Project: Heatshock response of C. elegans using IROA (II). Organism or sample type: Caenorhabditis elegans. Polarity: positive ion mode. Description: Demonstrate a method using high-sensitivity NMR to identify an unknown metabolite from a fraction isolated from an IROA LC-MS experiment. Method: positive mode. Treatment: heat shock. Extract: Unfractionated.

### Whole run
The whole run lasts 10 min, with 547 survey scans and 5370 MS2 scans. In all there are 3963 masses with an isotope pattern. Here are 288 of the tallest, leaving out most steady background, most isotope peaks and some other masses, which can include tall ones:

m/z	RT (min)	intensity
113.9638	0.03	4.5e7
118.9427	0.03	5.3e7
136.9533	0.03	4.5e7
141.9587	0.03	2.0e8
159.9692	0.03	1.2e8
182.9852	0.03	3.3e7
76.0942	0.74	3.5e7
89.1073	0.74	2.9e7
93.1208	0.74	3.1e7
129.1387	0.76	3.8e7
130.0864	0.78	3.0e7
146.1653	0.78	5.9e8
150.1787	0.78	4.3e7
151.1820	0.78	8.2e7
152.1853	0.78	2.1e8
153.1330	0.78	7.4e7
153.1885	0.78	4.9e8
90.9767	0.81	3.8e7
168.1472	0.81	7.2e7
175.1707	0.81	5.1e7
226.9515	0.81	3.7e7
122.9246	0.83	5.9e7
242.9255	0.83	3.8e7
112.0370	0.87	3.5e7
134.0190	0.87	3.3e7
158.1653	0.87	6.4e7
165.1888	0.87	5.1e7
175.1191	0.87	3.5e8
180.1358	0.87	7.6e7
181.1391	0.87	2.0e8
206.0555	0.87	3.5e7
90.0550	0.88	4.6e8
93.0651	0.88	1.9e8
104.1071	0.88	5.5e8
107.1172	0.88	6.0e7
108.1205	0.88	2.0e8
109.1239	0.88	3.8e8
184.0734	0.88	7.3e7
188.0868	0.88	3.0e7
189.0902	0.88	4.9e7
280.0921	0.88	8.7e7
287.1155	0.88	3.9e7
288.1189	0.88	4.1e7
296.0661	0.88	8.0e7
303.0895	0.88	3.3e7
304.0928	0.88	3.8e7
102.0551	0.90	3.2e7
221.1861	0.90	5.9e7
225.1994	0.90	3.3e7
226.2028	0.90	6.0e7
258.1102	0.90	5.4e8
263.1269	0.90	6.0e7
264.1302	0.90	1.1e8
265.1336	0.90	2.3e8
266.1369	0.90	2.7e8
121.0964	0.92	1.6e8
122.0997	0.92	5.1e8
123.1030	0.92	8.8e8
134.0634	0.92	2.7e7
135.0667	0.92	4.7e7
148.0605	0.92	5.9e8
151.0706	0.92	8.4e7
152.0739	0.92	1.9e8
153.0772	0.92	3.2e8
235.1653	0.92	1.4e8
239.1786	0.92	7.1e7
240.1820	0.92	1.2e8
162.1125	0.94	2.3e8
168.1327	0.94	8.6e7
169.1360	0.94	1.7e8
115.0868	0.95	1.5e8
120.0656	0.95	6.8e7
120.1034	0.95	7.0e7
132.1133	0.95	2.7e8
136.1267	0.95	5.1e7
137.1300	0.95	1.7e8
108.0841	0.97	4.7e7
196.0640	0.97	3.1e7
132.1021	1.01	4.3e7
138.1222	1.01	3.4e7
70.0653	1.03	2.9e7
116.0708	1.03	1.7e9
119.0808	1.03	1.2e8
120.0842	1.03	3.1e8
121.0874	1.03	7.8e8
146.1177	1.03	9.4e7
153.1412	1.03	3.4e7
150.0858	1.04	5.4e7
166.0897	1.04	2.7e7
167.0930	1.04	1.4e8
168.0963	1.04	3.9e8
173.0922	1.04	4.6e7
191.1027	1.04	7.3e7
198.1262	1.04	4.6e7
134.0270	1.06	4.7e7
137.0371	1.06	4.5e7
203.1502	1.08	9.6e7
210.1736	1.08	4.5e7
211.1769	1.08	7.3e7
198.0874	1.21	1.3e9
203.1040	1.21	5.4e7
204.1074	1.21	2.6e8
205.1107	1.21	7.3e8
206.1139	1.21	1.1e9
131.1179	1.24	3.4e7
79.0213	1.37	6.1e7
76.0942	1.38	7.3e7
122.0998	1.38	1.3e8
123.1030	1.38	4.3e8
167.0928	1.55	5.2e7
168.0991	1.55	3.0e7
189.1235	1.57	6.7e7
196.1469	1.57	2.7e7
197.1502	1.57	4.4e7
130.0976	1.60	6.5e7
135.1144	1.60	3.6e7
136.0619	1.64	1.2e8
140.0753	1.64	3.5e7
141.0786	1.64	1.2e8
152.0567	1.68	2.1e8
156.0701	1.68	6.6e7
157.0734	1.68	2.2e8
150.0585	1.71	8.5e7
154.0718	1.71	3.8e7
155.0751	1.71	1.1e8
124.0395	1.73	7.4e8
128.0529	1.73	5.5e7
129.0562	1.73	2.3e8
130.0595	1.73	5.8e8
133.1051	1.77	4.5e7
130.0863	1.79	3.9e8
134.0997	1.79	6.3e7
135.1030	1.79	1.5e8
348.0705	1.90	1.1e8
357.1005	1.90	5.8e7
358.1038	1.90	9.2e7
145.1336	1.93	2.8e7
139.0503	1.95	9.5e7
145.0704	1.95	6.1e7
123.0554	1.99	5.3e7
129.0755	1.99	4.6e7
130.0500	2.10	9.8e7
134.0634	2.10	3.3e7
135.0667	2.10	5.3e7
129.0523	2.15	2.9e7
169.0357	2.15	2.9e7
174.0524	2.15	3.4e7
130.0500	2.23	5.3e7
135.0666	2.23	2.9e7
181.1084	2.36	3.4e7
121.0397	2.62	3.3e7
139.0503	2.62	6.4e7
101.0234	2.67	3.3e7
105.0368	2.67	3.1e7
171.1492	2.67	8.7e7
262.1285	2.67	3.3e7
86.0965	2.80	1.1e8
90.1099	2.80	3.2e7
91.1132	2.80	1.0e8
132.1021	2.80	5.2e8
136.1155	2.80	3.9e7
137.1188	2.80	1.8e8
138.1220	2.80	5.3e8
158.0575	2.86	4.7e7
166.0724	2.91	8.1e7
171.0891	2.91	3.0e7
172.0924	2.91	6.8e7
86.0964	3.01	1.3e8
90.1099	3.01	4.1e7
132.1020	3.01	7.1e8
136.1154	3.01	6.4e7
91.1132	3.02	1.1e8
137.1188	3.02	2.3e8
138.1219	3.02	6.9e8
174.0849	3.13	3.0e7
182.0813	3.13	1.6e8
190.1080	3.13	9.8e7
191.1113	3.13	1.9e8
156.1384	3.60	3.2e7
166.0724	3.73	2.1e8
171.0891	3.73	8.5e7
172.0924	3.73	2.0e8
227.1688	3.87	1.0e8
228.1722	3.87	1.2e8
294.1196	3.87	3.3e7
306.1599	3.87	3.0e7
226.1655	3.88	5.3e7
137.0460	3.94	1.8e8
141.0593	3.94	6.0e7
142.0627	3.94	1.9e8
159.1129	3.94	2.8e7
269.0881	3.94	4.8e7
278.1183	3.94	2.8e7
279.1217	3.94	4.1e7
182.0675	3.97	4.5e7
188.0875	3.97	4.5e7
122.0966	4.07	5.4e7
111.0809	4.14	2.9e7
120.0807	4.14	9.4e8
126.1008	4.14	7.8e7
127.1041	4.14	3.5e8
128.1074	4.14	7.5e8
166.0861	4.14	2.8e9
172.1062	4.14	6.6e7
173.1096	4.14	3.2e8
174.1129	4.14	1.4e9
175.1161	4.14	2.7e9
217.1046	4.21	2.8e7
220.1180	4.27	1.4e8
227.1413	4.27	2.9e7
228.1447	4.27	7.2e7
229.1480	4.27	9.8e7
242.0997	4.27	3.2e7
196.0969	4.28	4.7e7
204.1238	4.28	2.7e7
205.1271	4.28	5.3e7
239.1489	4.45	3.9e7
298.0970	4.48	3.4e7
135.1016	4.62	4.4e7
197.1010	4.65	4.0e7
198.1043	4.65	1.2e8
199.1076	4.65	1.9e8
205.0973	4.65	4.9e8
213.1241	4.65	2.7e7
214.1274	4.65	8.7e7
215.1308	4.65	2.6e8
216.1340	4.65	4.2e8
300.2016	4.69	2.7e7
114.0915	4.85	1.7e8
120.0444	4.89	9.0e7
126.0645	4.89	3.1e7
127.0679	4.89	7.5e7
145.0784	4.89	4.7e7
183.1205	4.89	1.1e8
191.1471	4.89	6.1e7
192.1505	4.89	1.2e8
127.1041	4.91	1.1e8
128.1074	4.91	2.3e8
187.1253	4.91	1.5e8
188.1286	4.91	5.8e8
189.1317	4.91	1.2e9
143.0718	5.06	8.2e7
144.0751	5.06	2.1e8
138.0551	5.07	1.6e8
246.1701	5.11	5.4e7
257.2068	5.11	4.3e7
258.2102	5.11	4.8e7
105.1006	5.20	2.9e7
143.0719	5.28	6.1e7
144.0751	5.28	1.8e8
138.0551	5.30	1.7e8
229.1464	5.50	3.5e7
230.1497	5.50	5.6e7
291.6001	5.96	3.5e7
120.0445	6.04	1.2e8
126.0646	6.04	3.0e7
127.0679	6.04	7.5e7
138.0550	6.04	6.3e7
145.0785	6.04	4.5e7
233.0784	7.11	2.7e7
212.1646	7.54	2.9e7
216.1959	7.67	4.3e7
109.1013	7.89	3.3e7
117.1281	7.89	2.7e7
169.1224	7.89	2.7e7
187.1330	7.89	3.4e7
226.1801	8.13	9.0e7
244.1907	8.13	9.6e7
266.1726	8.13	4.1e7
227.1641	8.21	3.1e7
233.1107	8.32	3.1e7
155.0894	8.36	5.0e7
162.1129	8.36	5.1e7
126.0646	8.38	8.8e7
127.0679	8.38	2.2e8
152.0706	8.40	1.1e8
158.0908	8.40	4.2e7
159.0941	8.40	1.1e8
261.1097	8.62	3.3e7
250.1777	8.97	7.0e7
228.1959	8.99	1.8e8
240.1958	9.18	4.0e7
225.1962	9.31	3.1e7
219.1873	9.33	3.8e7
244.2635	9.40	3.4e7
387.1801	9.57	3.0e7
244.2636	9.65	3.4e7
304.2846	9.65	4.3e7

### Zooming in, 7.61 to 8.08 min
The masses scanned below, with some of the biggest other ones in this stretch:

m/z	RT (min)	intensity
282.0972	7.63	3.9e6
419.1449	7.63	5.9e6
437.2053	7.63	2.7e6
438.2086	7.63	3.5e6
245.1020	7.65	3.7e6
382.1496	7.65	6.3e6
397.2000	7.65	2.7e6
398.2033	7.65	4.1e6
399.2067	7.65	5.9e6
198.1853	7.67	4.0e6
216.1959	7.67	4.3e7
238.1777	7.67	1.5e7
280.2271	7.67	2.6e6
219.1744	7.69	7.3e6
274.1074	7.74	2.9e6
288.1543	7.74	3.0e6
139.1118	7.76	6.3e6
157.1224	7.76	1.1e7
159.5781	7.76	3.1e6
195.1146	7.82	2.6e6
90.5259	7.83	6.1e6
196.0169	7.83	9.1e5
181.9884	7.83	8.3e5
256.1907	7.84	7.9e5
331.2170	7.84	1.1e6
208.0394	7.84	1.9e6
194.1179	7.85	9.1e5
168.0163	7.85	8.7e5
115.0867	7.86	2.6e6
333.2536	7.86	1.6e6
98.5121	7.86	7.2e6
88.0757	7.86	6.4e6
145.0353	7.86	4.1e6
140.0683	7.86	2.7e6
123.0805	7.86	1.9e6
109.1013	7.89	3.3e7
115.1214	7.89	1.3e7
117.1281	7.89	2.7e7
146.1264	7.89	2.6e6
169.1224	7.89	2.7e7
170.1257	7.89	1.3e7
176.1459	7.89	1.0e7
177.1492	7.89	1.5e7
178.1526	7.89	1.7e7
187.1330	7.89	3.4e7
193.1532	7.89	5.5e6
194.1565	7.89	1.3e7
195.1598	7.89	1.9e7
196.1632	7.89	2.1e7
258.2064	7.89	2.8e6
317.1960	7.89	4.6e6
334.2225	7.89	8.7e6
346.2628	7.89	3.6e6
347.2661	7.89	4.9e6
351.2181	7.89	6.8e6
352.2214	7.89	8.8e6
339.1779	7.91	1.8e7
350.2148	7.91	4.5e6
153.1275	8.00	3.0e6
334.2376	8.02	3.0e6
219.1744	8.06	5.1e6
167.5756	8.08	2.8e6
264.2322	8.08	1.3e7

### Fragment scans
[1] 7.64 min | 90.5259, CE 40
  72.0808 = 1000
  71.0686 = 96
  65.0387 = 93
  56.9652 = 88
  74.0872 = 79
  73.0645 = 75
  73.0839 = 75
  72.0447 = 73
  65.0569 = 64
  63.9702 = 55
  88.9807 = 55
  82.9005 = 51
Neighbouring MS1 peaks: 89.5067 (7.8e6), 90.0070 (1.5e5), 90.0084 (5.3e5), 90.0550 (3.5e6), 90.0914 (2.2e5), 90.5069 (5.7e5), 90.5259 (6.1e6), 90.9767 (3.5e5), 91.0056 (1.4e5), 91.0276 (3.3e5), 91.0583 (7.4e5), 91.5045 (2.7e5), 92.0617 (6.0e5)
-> No formula scored well. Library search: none. The spectrum may be mixed.

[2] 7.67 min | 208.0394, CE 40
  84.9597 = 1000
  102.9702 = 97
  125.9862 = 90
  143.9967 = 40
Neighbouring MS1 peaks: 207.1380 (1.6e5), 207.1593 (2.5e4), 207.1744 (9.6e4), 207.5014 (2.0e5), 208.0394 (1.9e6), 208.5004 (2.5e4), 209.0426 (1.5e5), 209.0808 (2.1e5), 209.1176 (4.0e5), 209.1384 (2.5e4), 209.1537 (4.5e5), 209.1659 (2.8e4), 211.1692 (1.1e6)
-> Reads as inorganic or metal-containing ion. Confidence 0.80.

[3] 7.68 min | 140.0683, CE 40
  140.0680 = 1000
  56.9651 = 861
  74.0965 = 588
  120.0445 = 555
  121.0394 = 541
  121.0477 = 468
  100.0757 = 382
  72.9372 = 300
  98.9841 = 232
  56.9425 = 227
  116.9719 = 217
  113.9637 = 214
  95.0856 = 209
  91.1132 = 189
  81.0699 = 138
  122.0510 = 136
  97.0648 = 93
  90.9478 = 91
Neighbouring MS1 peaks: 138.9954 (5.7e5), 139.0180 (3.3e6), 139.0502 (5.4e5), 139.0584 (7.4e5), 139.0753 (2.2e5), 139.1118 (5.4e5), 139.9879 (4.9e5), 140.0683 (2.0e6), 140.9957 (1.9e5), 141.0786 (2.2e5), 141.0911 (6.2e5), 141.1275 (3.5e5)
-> The ion is C5H11NNaO2+. Another ion of the same compound would help confirm this. Some main peaks are unassigned, so the spectrum may be mixed.

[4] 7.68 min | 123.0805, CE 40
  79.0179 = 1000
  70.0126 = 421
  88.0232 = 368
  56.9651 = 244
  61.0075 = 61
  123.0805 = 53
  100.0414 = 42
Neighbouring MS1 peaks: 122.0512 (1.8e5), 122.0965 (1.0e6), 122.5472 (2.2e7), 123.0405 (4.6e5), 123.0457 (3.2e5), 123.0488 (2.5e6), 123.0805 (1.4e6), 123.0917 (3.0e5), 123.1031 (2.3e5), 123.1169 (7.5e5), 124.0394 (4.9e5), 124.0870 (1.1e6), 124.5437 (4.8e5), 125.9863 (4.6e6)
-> Likely formula C8H10O ([M+H]+, ion C8H11O+). Some main peaks are unassigned, so the spectrum may be mixed. The spectrum may be mixed.

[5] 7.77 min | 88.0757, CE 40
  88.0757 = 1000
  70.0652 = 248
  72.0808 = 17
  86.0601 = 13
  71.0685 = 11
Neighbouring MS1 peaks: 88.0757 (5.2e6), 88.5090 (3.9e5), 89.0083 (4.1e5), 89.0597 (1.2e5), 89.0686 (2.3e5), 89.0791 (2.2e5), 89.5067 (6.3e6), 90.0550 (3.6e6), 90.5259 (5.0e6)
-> The ion is C4H10NO+. Confidence 1.00.
Peak assignments:
m/z 88.0757 C4H10NO+ precursor
m/z 70.0652 C4H8N+ loss of H2O

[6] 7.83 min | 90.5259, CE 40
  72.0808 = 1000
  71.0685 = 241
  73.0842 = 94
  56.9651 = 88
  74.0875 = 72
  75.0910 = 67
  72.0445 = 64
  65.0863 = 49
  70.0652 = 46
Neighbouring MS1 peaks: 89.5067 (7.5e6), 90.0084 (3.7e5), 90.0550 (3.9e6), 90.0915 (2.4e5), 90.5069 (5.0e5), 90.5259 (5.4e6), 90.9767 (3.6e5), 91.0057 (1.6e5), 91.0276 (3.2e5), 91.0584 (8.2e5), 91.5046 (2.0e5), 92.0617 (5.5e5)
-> No formula scored well. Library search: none. The spectrum may be mixed.

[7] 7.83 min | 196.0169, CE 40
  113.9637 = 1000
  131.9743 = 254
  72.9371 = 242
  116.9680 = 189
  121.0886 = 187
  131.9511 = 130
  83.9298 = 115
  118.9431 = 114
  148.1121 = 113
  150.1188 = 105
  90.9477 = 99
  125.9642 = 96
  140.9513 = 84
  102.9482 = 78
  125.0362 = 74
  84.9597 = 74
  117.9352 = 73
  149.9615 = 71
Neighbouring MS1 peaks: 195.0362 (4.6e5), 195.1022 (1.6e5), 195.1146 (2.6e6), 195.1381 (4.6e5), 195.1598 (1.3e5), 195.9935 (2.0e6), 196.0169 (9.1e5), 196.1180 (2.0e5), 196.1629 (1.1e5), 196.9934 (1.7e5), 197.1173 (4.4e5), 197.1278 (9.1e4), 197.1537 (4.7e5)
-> No formula scored well. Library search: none. The spectrum may be mixed.

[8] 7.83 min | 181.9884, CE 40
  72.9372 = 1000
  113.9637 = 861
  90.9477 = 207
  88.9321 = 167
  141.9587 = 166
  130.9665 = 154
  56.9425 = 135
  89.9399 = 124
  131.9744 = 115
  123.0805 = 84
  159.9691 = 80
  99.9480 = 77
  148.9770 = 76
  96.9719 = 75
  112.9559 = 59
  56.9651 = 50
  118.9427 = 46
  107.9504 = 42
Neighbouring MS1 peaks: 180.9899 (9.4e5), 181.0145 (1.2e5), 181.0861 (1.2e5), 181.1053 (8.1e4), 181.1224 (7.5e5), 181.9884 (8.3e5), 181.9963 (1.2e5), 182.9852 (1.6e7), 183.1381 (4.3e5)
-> Reads as inorganic or metal-containing ion. Confidence 0.80.

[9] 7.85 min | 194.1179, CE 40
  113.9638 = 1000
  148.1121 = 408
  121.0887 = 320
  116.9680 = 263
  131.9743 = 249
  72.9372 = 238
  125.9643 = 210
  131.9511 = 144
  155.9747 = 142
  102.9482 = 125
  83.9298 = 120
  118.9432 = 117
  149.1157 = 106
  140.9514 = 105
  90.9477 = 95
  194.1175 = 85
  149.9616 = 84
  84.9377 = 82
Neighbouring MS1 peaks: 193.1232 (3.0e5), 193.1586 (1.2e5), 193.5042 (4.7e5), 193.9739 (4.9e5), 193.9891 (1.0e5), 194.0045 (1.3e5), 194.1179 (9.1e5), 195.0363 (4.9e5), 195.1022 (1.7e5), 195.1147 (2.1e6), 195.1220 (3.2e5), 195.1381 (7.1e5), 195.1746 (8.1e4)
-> Losses from the precursor: CH2O2 to 148.1121. Low-mass fragments fit 148.1121 C10H14N+. No formula scored well. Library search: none. The spectrum may be mixed.

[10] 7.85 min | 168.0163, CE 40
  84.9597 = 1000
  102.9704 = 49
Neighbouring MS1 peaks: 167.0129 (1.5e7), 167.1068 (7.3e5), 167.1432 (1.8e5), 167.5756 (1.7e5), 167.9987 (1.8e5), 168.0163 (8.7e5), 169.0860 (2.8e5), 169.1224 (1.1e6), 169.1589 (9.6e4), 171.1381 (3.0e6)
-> Reads as inorganic or metal-containing ion. Confidence 0.80.

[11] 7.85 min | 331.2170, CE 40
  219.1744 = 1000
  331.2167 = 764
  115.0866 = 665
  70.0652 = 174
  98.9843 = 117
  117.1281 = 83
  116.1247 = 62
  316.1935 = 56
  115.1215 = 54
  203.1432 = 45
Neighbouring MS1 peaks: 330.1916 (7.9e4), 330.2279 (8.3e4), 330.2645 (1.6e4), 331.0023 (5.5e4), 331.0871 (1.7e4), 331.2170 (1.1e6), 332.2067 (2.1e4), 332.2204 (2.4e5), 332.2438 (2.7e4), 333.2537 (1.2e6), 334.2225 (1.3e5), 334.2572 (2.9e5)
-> Low-mass fragments fit 115.0866 C5H11N2O+, 70.0652 C4H8N+. Commonly read as 70.0652 (proline immonium), though other structures fit. No formula scored well. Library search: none.

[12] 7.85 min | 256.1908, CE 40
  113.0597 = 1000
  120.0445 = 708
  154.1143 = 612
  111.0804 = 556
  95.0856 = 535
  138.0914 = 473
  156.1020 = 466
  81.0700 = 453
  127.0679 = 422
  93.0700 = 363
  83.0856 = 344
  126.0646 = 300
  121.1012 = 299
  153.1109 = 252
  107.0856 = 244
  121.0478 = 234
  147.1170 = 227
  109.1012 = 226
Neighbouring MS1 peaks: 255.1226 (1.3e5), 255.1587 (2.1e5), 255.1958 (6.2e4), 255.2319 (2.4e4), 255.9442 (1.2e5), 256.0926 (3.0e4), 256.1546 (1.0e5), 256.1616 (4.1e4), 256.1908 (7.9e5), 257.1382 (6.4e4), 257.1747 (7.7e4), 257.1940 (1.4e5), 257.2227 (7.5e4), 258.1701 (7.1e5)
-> Ion formula probably C14H26NO3+. Confidence 0.60.
Peak assignments:
m/z 156.1020 C8H14NO2+ loss of C6H12O
m/z 147.1170 C11H15+
m/z 121.1012 C9H13+ loss of C5H13NO3
m/z 113.0597 C6H9O2+ loss of C8H17NO
m/z 111.0804 C7H11O+ loss of C7H15NO2
m/z 109.1012 C8H13+ loss of C6H13NO3
m/z 107.0856 C8H11+ loss of C6H15NO3
m/z 95.0856 C7H11+ loss of C7H15NO3
m/z 93.0700 C7H9+ loss of C7H17NO3
m/z 83.0856 C6H11+ loss of C8H15NO3
m/z 81.0700 C6H9+ loss of C8H17NO3

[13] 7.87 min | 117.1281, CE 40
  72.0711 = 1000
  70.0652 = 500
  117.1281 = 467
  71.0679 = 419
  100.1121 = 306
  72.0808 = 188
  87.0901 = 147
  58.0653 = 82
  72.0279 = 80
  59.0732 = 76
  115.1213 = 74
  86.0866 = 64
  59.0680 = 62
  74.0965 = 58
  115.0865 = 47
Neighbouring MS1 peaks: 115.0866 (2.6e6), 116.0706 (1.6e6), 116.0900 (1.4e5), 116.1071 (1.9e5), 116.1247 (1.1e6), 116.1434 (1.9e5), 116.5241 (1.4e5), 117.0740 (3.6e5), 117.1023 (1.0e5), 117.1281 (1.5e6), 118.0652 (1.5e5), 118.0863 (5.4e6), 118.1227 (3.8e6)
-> Losses from the precursor: C2H7N to 72.0711. Low-mass fragments fit 74.0965 C4H12N+, 72.0808 C4H10N+, 58.0653 C3H8N+. No formula scored well. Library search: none.

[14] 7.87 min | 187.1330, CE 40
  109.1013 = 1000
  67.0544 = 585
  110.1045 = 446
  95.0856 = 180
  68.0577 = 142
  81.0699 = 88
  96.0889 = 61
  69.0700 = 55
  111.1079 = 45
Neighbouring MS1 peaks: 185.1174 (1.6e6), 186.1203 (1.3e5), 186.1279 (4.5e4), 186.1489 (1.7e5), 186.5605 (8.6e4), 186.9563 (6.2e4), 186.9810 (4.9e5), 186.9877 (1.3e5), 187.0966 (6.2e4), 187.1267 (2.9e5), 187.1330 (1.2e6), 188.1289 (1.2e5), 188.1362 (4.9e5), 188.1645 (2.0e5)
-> Low-mass fragments fit 109.1013 C8H13+, 95.0856 C7H11+, 81.0699 C6H9+, 69.0700 C5H9+, 67.0544 C5H7+. No formula scored well. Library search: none. The spectrum may be mixed.

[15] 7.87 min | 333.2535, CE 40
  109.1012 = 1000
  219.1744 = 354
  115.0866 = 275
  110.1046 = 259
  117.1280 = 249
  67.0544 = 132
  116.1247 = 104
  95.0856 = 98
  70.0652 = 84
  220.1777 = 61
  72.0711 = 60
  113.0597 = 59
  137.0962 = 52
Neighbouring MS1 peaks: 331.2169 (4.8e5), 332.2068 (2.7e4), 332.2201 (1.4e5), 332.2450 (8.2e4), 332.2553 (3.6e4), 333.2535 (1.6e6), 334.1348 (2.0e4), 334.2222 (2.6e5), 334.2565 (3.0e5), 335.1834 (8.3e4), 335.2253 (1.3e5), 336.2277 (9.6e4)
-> Ion formula probably C20H33N2O2+. Confidence 0.63.
Peak assignments:
m/z 219.1744 C15H23O+ loss of C5H10N2O
m/z 137.0962 C9H13O+ loss of C11H20N2O
m/z 117.1280 C7H17O+
m/z 115.0866 C5H11N2O+
m/z 113.0597 C6H9O2+
m/z 109.1012 C8H13+
m/z 95.0856 C7H11+
m/z 70.0652 C4H8N+
m/z 67.0544 C5H7+
Candidates for C20H32N2O2 [M+H]+, with the chance of each:
CC(=CC(=O)NC1CCCN=C1O)CCC1(C)C(C)=CCCC1C 14%
something else 86%

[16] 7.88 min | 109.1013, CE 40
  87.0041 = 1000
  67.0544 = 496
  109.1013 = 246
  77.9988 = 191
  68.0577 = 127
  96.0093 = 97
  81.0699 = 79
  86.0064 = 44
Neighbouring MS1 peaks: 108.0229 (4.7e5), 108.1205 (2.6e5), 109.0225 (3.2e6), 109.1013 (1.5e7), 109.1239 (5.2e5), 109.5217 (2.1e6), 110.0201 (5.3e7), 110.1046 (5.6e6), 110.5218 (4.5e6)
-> Losses from the precursor: C3H6 to 67.0544. Low-mass fragments fit 81.0699 C6H9+, 67.0544 C5H7+. No formula scored well. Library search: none.

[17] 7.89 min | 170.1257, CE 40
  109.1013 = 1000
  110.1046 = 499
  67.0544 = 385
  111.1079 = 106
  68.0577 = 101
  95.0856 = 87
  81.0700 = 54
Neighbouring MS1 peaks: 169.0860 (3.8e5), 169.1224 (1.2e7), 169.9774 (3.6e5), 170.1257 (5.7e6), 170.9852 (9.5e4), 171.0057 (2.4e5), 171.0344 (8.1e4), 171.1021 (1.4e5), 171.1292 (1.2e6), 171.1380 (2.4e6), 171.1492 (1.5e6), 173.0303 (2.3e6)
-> The ion is C10H17O2+. The selected precursor is its M+1 isotope peak. Confidence 0.98.

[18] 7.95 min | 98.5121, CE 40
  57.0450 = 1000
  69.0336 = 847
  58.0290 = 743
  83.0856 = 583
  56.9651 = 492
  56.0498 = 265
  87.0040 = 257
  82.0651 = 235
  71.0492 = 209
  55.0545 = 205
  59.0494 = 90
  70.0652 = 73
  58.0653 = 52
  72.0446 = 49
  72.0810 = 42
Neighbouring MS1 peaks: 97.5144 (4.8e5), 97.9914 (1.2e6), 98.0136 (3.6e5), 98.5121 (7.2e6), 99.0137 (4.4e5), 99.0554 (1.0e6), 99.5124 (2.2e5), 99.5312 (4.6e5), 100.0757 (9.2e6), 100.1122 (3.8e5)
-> No formula scored well. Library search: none.

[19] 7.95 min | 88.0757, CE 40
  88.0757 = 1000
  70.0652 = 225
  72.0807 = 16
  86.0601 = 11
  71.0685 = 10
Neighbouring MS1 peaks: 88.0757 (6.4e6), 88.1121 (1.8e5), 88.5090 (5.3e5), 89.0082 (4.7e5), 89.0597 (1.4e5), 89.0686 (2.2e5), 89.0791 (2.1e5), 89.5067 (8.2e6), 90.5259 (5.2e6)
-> The ion is C4H10NO+. Confidence 1.00.
Peak assignments:
m/z 88.0757 C4H10NO+ precursor
m/z 70.0652 C4H8N+ loss of H2O

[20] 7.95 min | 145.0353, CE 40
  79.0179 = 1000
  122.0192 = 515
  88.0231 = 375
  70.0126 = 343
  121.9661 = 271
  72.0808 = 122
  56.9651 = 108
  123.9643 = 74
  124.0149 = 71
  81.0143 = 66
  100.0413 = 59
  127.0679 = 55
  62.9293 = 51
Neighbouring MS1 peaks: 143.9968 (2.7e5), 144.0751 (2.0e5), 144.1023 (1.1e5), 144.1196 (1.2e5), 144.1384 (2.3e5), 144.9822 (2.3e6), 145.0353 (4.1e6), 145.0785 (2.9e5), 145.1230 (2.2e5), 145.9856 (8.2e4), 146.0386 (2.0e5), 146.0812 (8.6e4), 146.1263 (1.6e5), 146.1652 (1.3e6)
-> Low-mass fragments fit 79.0179 C5H3O+. No formula scored well. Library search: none.

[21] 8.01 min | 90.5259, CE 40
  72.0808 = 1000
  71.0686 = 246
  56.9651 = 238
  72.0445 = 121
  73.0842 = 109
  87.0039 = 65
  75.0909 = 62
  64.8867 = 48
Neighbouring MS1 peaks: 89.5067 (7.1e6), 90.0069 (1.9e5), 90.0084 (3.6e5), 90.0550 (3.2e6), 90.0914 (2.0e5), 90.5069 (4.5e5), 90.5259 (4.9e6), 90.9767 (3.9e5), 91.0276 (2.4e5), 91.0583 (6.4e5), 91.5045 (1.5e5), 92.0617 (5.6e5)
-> No formula scored well. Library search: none. The spectrum may be mixed.

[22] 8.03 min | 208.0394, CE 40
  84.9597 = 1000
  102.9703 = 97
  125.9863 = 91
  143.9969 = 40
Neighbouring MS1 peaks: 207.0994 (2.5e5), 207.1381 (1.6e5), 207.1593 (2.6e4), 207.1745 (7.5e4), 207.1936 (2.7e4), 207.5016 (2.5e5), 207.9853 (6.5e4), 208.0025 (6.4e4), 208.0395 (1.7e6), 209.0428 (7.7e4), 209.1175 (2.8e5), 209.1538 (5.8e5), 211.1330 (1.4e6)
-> Reads as inorganic or metal-containing ion. Confidence 0.80.

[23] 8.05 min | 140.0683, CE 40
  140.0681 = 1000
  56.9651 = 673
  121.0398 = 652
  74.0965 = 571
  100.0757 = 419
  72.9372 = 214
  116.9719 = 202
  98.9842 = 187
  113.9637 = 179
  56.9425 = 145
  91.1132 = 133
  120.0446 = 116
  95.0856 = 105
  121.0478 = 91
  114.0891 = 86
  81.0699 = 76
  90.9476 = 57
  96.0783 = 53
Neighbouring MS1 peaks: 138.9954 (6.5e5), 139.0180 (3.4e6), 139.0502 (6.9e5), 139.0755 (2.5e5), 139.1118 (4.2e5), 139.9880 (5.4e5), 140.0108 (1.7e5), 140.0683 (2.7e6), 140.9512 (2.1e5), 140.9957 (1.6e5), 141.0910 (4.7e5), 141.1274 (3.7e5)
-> The ion is C5H11NNaO2+. Another ion of the same compound would help confirm this. Some main peaks are unassigned, so the spectrum may be mixed.

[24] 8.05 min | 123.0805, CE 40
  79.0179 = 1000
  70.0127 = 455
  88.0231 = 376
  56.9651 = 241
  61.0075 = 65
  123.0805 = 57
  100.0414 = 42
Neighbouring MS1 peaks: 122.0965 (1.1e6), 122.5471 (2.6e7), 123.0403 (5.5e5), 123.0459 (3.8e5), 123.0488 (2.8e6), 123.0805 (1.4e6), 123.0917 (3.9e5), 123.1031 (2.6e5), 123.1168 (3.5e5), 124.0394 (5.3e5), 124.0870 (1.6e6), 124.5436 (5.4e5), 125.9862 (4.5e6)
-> Likely formula C8H10O ([M+H]+, ion C8H11O+). Some main peaks are unassigned, so the spectrum may be mixed. The spectrum may be mixed.

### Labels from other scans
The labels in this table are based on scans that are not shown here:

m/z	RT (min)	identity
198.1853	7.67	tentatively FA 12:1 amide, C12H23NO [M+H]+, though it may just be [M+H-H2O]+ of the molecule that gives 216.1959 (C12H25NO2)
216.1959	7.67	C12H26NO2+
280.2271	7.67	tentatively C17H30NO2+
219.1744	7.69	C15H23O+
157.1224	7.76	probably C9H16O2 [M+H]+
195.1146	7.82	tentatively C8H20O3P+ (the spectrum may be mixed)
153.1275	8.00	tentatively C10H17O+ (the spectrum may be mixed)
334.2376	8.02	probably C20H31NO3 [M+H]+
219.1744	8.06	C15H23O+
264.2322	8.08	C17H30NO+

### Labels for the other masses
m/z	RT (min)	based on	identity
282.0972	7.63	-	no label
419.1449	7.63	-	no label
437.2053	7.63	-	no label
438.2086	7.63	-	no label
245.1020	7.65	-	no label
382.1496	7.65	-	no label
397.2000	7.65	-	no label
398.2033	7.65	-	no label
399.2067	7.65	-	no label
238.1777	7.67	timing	probably [M+Na]+ of the molecule that gives 216.1959 (C12H25NO2)
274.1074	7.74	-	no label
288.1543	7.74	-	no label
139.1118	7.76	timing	probably [M+H-H2O]+ of the molecule that gives 157.1224 (C9H16O2)
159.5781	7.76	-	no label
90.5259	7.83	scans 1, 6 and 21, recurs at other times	no label (perhaps background, or a peak's tail)
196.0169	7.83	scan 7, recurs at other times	no label (perhaps background, or a peak's tail)
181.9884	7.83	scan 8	probably an inorganic or metal-containing ion
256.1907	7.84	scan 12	tentatively C14H26NO3+
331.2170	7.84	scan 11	no label
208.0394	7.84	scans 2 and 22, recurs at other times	probably an inorganic or metal-containing ion (perhaps background, or a peak's tail)
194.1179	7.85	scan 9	no label
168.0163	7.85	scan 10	probably an inorganic or metal-containing ion
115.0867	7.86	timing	probably an in-source fragment of the molecule that gives 333.2536 (tentatively C20H33N2O2+)
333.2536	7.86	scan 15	tentatively C20H33N2O2+
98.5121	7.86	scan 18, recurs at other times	no label (perhaps background, or a peak's tail)
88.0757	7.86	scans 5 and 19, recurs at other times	C4H10NO+ (perhaps background, or a peak's tail)
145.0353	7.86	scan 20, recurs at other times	no label (perhaps background, or a peak's tail)
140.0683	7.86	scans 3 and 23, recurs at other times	probably C5H11NNaO2+ (the spectrum may be mixed) (perhaps background, or a peak's tail)
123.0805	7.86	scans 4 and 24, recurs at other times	probably C8H10O [M+H]+ (the spectrum may be mixed) (perhaps background, or a peak's tail)
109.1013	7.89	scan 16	no label
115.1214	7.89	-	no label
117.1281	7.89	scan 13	no label
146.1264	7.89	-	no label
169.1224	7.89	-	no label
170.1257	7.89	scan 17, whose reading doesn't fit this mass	no label
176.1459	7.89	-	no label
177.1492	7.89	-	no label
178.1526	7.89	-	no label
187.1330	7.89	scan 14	no label
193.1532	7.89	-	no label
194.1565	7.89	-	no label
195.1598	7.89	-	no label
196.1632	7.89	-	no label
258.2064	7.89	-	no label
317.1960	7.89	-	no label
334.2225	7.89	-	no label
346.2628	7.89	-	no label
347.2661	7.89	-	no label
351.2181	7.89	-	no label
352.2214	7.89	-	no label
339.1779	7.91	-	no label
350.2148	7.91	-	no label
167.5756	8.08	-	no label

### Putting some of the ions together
- At 7.67 min, 2 masses probably come from one molecule, C12H25NO2: 216.1959 [M+H]+ and 238.1777 [M+Na]+.
- At 7.76 min, 2 masses probably come from one molecule, C9H16O2: 157.1224 [M+H]+ and 139.1118 [M+H-H2O]+.